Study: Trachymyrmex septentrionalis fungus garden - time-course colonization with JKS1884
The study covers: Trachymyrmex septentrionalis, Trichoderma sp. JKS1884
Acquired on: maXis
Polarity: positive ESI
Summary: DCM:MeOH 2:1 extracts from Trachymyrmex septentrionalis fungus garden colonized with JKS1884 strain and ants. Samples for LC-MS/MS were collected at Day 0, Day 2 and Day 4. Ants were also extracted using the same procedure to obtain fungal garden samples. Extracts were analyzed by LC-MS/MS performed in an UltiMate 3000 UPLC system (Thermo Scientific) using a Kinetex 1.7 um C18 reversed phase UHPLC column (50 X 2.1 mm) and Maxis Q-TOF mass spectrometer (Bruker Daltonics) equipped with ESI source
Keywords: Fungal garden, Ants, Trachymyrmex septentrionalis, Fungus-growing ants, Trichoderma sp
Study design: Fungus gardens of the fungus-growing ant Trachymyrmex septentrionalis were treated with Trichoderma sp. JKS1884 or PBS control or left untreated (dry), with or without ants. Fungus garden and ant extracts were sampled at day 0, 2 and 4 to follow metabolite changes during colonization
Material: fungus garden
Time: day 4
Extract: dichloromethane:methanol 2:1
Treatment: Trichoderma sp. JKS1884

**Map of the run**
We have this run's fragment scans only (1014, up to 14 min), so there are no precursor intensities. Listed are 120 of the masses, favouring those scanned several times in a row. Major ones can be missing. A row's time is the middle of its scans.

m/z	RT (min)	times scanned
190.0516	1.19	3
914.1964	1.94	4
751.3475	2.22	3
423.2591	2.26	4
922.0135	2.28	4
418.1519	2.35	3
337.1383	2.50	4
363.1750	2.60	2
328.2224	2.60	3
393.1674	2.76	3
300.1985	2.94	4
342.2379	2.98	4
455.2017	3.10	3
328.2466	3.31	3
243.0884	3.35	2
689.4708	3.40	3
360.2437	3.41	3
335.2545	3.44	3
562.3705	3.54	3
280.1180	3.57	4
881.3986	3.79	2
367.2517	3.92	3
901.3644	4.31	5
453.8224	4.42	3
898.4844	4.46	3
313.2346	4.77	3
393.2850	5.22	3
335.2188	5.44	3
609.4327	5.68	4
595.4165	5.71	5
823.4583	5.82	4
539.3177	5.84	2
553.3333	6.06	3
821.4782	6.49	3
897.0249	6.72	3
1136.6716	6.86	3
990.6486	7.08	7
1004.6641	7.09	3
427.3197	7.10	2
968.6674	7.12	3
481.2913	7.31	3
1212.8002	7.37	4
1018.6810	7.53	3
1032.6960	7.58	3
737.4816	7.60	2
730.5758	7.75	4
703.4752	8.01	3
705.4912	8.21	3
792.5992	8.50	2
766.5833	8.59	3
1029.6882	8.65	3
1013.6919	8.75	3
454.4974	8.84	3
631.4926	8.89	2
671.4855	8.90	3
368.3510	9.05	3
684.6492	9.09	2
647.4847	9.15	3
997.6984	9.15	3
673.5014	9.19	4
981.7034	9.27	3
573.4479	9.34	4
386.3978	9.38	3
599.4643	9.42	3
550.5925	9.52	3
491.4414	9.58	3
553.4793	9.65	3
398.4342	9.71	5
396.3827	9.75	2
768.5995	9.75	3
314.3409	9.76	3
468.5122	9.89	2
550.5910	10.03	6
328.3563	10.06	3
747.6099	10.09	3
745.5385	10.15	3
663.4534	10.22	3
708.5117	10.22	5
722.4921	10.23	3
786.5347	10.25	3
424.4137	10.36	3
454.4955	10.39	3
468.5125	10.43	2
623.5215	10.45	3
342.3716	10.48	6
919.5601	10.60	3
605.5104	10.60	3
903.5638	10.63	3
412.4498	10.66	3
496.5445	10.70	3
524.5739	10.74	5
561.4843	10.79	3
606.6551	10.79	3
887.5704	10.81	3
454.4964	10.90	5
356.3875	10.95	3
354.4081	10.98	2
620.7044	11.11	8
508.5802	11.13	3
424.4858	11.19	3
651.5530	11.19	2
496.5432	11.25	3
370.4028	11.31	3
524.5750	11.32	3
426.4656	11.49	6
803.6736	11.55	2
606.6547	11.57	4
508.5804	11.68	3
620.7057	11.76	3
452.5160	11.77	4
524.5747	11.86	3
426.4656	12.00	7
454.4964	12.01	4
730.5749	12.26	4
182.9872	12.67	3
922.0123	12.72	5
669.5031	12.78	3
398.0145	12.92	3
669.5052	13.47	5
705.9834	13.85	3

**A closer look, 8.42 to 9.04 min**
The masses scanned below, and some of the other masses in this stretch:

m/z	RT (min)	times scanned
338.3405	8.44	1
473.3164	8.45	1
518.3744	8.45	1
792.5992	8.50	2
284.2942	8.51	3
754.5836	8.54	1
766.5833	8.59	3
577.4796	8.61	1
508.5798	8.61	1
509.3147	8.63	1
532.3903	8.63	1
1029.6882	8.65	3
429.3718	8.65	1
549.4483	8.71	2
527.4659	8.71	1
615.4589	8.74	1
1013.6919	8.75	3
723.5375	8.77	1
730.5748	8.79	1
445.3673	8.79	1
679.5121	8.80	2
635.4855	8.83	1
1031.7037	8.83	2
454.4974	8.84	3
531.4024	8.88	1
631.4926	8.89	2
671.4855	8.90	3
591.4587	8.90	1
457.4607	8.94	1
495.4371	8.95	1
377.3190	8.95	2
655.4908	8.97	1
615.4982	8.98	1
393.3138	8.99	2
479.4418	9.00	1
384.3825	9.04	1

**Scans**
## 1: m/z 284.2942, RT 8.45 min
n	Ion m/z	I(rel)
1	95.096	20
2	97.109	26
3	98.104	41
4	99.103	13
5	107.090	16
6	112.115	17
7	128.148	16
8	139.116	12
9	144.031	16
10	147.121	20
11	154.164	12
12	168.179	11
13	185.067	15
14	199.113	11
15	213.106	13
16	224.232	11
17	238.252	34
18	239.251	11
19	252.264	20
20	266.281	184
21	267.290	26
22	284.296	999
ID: The ion is C18H38NO+. A better scan would help confirm this.

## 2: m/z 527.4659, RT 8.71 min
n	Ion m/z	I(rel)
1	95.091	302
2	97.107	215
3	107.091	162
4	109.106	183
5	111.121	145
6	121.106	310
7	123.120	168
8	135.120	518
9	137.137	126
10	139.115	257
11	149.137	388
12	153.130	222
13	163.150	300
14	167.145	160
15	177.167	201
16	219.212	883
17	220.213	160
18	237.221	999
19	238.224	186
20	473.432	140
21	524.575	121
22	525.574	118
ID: The ion is C32H63O5+. A better scan would help confirm this. Much of the strong signal is not assigned to this ion.

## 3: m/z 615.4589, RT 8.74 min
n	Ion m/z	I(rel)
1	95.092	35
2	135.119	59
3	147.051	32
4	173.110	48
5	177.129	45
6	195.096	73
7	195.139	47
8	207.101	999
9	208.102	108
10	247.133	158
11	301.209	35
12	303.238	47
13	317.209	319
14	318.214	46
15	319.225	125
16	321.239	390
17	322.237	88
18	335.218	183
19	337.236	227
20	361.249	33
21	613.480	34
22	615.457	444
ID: Tentative composition C36H64NaO6+. This spectrum alone may not be enough to confirm it. (p = 0.63).
Peak assignments:
- 177.129 = C12H17O+
- 195.139 = C12H19O2+
- 207.101 = C10H16NaO3+
- 317.209 = C18H30NaO3+
- 319.225 = C18H32NaO3+
- 337.236 = C18H34NaO4+
- 615.457 = precursor

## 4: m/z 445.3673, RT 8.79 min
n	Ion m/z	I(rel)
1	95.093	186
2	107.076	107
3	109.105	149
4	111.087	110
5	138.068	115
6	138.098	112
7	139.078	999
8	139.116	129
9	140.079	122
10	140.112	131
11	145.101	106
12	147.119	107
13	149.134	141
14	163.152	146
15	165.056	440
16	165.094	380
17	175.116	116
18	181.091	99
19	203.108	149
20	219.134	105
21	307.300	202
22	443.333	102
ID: Tentative composition C29H49O3+. Much of the strong signal is not assigned to this ion.

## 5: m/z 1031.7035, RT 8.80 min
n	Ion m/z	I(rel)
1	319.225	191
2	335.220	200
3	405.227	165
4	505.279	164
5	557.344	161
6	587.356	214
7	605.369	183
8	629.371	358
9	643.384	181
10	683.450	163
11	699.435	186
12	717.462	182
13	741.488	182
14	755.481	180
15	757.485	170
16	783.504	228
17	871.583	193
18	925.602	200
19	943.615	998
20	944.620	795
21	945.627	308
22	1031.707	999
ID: Tentative composition C61H101NaO9P+. Another ion of the same compound would help confirm this.

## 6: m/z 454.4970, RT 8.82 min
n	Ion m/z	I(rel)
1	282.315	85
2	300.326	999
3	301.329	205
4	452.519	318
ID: Tentative composition C30H64NO+. (p = 0.81).
Peak assignments:
- 300.326 = C19H42NO+ (loss of C11H22)

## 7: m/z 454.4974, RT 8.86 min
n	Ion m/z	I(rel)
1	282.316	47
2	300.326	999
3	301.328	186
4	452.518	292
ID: Tentative composition C30H64NO+. (p = 0.81).
Peak assignments:
- 282.316 = C19H40N+ (loss of C11H24O)
- 300.326 = C19H42NO+ (loss of C11H22)

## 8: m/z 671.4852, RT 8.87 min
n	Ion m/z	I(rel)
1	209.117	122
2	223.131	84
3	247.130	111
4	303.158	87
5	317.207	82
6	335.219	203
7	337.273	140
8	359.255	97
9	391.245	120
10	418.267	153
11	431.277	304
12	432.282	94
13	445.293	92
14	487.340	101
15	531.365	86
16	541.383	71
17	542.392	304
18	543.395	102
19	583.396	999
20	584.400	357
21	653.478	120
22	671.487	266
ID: Tentative composition C39H68NaO7+. Another ion of the same compound would help confirm this. (p = 0.64).
Peak assignments:
- 223.131 = C11H20NaO3+
- 247.130 = C13H20NaO3+
- 303.158 = C16H24NaO4+
- 337.273 = C19H38NaO3+
- 359.255 = C21H36NaO3+
- 431.277 = C24H40NaO5+
- 445.293 = C25H42NaO5+
- 487.340 = C28H48NaO5+ (loss of C11H20O2)
- 531.365 = C30H52NaO6+ (loss of C9H16O)
- 583.396 = C34H56NaO6+ (loss of C5H12O)
- 653.478 = C39H66NaO6+ (loss of H2O)
- 671.487 = precursor

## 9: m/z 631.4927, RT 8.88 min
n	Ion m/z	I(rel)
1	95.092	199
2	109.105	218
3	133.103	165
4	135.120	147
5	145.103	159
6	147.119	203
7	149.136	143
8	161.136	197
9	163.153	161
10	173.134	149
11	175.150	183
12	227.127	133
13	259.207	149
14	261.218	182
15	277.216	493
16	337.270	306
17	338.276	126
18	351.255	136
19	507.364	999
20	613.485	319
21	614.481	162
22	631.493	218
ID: Tentative composition C39H67O6+. A better scan would help confirm this.

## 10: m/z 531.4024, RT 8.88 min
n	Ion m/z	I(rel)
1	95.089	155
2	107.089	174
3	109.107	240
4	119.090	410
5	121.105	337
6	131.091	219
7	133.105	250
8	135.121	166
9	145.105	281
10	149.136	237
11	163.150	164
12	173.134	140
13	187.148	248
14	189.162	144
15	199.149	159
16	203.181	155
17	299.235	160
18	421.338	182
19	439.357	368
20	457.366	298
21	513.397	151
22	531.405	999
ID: The ion is C33H55O5+. A better scan would help confirm this.

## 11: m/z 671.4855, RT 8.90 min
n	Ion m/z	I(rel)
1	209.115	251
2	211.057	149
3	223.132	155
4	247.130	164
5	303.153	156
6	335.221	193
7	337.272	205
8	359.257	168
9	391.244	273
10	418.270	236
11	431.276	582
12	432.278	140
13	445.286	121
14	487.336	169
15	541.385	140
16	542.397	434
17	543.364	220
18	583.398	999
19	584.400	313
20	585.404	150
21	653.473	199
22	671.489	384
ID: Tentative composition C39H68NaO7+.
Peak assignments:
- 209.115 = C10H18NaO3+
- 223.132 = C11H20NaO3+
- 247.130 = C13H20NaO3+
- 337.272 = C19H38NaO3+
- 359.257 = C21H36NaO3+
- 418.270 = C23H39NaO5+•
- 431.276 = C24H40NaO5+
- 542.397 = C32H55NaO5+•
- 583.398 = C34H56NaO6+ (loss of C5H12O)
- 671.489 = precursor

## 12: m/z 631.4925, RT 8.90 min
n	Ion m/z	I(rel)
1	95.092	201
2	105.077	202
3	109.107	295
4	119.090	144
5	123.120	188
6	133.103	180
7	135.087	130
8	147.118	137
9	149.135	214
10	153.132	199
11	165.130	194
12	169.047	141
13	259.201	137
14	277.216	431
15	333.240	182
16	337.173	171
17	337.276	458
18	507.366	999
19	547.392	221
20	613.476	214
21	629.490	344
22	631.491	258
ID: Tentative composition C39H67O6+.

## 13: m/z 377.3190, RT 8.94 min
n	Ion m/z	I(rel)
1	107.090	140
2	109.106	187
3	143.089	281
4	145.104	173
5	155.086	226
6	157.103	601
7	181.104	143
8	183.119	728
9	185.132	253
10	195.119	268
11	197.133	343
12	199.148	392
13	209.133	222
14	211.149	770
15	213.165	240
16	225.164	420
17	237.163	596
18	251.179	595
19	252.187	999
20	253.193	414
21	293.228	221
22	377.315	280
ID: Tentative composition C28H41+. (p = 0.73).
Ranked candidates:
- CC(C)C(C)C=CC(C)C1CC=C2C3=C(CCC21C)C1(C)CCC(O)CC1=CC3 as [M+H-H2O]+: 8%
- CC(C)C(C)C=CC(C)C1CCC2C3=CC=C4C=CCCC4(C)C3=CCC21C as [M+H]+: 7%
- not listed: 85%
Peak assignments:
- 155.086 = C12H11+
- 157.103 = C12H13+
- 183.119 = C14H15+ (loss of C14H26)
- 195.119 = C15H15+ (loss of C13H26)
- 197.133 = C15H17+ (loss of C13H24)
- 199.148 = C15H19+ (loss of C13H22)
- 209.133 = C16H17+ (loss of C12H24)
- 211.149 = C16H19+ (loss of C12H22)
- 213.165 = C16H21+ (loss of C12H20)
- 225.164 = C17H21+ (loss of C11H20)
- 237.163 = C18H21+ (loss of C10H20)
- 251.179 = C19H23+ (loss of C9H18)
- 252.187 = C19H24+•
- 293.228 = C22H29+ (loss of C6H12)

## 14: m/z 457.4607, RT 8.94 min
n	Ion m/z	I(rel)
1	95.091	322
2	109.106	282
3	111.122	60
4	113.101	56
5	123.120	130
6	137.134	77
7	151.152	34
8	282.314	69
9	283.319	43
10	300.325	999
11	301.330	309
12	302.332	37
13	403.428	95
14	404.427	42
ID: Tentative composition C29H61O3+. A better scan would help confirm this. Much of the strong signal is not assigned to this ion.

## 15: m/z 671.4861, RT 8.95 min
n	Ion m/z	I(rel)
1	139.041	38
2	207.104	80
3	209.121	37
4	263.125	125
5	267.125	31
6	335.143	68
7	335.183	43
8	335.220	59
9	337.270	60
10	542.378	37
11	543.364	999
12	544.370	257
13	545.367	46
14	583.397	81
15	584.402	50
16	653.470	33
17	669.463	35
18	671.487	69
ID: Tentative composition C39H68NaO7+. Another ion of the same compound would help confirm this.

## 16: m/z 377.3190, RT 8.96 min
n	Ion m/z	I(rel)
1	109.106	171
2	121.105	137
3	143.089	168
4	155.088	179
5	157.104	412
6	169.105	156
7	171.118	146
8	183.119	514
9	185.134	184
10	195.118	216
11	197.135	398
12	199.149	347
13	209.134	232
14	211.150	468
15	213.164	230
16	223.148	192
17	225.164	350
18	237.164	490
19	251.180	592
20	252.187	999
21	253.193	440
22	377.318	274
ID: Tentative composition C28H41+. (p = 0.73).
Ranked candidates:
- CC(C)C(C)C=CC(C)C1CC=C2C3=C(CCC21C)C1(C)CCC(O)CC1=CC3 as [M+H-H2O]+: 8%
- CC(C)C(C)C=CC(C)C1CCC2C3=CC=C4C=CCCC4(C)C3=CCC21C as [M+H]+: 7%
- not listed: 85%
Peak assignments:
- 171.118 = C13H15+
- 183.119 = C14H15+ (loss of C14H26)
- 185.134 = C14H17+ (loss of C14H24)
- 195.118 = C15H15+ (loss of C13H26)
- 197.135 = C15H17+ (loss of C13H24)
- 199.149 = C15H19+ (loss of C13H22)
- 209.134 = C16H17+ (loss of C12H24)
- 211.150 = C16H19+ (loss of C12H22)
- 213.164 = C16H21+ (loss of C12H20)
- 223.148 = C17H19+ (loss of C11H22)
- 225.164 = C17H21+ (loss of C11H20)
- 237.164 = C18H21+ (loss of C10H20)
- 251.180 = C19H23+ (loss of C9H18)
- 252.187 = C19H24+•
- 377.318 = precursor

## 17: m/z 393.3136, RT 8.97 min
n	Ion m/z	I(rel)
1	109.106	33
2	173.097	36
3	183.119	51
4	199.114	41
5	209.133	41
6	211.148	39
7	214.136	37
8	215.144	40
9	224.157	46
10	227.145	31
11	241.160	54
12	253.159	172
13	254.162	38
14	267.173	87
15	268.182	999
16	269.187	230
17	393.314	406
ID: Tentative composition C28H41O+. A better scan would help confirm this. (p = 0.82).
Ranked candidates:
- Ergosterol peroxide, CC(C)C(C)C=CC(C)C1CCC2C1(C)CCC1C23C=CC2(CC(O)CCC12C)OO3 as [M+H-2H2O]+: 19%
- Ergosta-4,6,8(14),22-tetraen-3-one, CC(C)C(C)C=CC(C)C1CCC2=C3C=CC4=CC(=O)CCC4(C)C3CCC21C as [M+H]+: 13%
- C=C1C(=CC=C2CCCC3(C)C2CCC3C(C)C=CC=CC=O)CC(C)CC1C as [M+H]+: 8%
- CC(C)C(C)C=CC(C)C1CCC2C3C=CC4=CC(=O)CCC4(C)C3=CCC12C as [M+H]+: 4%
- not listed: 56%
Peak assignments:
- 183.119 = C14H15+
- 199.114 = C14H15O+ (loss of C14H26)
- 209.133 = C16H17+ (loss of C12H24O)
- 215.144 = C15H19O+ (loss of C13H22)
- 241.160 = C17H21O+ (loss of C11H20)
- 253.159 = C18H21O+ (loss of C10H20)
- 268.182 = C19H24O+•
- 393.314 = precursor

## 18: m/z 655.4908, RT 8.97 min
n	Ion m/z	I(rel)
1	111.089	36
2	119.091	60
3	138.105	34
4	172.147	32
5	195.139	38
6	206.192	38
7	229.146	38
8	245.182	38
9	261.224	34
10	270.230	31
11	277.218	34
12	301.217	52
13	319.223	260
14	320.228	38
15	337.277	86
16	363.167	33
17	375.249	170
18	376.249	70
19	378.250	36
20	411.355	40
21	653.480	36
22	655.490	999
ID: Tentative composition C39H68NaO6+. A better scan would help confirm this.

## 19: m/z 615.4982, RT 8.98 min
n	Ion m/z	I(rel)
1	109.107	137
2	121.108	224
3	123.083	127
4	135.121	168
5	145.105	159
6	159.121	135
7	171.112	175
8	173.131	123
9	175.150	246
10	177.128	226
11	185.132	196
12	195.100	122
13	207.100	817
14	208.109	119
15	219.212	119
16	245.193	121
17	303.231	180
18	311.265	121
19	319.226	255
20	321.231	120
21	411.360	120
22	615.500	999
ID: Tentative composition C39H67O5+. A better scan would help confirm this.

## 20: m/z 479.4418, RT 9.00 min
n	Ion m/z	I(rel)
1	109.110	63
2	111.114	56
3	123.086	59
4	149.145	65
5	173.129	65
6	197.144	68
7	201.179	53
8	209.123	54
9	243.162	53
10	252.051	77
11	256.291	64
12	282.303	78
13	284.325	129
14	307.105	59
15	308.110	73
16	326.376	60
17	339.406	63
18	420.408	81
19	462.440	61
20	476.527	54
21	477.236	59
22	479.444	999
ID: Tentative composition C29H60NaO3+. Another ion of the same compound would help confirm this.

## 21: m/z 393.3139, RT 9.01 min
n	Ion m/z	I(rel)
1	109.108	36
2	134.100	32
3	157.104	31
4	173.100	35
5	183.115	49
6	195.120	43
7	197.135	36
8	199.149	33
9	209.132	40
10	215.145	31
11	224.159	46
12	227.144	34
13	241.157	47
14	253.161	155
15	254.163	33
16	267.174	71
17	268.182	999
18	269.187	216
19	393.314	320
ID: Tentative composition C28H41O+. A better scan would help confirm this. (p = 0.83).
Peak assignments:
- 253.161 = C18H21O+ (loss of C10H20)
- 267.174 = C19H23O+ (loss of C9H18)
- 268.182 = C19H24O+•
- 393.314 = precursor

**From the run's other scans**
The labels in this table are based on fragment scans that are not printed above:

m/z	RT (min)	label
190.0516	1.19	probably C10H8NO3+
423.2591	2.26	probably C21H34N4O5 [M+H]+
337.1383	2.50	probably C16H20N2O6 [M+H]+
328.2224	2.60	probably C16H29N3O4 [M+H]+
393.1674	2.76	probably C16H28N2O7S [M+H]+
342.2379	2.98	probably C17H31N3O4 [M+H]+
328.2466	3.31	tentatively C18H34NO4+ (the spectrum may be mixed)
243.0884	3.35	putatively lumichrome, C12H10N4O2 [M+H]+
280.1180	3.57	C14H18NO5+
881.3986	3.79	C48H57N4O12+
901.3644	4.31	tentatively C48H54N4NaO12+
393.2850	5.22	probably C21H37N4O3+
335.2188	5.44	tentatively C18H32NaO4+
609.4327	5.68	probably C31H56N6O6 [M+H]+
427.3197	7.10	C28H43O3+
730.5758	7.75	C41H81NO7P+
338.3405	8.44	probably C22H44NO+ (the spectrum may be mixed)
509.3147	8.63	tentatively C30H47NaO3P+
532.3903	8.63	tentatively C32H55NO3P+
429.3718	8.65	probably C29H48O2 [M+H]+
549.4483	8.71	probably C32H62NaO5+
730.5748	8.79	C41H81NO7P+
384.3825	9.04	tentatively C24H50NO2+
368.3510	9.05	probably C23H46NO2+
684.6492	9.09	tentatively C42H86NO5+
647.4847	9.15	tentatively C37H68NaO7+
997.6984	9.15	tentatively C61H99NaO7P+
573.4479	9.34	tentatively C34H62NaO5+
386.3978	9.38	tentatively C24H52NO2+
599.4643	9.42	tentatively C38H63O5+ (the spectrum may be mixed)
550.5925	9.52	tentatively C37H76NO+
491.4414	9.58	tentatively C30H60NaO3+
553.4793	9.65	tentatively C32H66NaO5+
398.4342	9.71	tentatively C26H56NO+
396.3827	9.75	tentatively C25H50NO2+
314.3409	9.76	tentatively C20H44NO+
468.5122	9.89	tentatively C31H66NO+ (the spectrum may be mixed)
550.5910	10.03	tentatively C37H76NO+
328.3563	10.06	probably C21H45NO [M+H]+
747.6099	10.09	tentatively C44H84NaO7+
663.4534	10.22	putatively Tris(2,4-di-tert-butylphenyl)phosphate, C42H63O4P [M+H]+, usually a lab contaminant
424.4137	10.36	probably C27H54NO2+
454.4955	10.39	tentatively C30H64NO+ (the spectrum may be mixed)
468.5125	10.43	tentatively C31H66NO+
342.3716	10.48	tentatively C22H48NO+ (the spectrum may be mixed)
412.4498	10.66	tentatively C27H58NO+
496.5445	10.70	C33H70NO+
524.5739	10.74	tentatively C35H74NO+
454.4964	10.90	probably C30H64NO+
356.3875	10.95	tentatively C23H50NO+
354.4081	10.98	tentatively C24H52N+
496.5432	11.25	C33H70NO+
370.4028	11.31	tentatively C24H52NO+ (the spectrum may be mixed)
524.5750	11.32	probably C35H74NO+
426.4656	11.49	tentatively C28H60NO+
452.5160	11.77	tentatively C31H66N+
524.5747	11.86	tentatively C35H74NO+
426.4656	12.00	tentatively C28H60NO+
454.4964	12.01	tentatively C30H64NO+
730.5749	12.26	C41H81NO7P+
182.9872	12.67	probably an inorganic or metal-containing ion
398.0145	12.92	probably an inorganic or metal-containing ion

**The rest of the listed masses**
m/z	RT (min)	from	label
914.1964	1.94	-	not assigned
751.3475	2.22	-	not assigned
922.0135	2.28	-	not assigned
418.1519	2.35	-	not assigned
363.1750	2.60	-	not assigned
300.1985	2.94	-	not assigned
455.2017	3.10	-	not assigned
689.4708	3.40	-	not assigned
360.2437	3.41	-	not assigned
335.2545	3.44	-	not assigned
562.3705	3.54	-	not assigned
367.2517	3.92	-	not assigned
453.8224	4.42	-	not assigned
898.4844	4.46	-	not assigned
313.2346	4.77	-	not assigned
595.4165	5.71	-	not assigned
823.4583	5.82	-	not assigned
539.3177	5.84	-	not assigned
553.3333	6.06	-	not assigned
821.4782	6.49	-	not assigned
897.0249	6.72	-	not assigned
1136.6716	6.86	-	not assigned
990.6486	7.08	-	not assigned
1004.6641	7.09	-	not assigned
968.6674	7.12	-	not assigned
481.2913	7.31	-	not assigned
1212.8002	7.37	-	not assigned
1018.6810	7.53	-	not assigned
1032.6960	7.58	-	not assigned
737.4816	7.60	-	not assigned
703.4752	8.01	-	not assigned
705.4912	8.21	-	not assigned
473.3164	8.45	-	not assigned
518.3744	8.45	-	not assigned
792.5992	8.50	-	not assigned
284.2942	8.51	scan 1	probably C18H38NO+
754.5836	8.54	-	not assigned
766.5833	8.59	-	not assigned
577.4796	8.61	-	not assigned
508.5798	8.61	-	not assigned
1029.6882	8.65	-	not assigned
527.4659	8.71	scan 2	probably C32H63O5+ (the spectrum may be mixed)
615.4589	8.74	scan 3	tentatively C36H64NaO6+
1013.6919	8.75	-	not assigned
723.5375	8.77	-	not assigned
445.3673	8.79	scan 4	tentatively C29H49O3+ (the spectrum may be mixed)
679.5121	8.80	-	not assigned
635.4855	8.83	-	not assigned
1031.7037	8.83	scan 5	tentatively C61H101NaO9P+
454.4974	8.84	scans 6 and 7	tentatively C30H64NO+
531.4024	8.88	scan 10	probably C33H55O5+
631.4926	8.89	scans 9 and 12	tentatively C39H67O6+
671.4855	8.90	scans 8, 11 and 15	tentatively C39H68NaO7+
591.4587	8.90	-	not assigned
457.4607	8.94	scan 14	tentatively C29H61O3+ (the spectrum may be mixed)
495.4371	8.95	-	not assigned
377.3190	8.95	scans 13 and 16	tentatively C28H41+
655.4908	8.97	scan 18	tentatively C39H68NaO6+
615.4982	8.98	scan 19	tentatively C39H67O5+
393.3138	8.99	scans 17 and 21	tentatively C28H41O+
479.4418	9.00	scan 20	tentatively C29H60NaO3+
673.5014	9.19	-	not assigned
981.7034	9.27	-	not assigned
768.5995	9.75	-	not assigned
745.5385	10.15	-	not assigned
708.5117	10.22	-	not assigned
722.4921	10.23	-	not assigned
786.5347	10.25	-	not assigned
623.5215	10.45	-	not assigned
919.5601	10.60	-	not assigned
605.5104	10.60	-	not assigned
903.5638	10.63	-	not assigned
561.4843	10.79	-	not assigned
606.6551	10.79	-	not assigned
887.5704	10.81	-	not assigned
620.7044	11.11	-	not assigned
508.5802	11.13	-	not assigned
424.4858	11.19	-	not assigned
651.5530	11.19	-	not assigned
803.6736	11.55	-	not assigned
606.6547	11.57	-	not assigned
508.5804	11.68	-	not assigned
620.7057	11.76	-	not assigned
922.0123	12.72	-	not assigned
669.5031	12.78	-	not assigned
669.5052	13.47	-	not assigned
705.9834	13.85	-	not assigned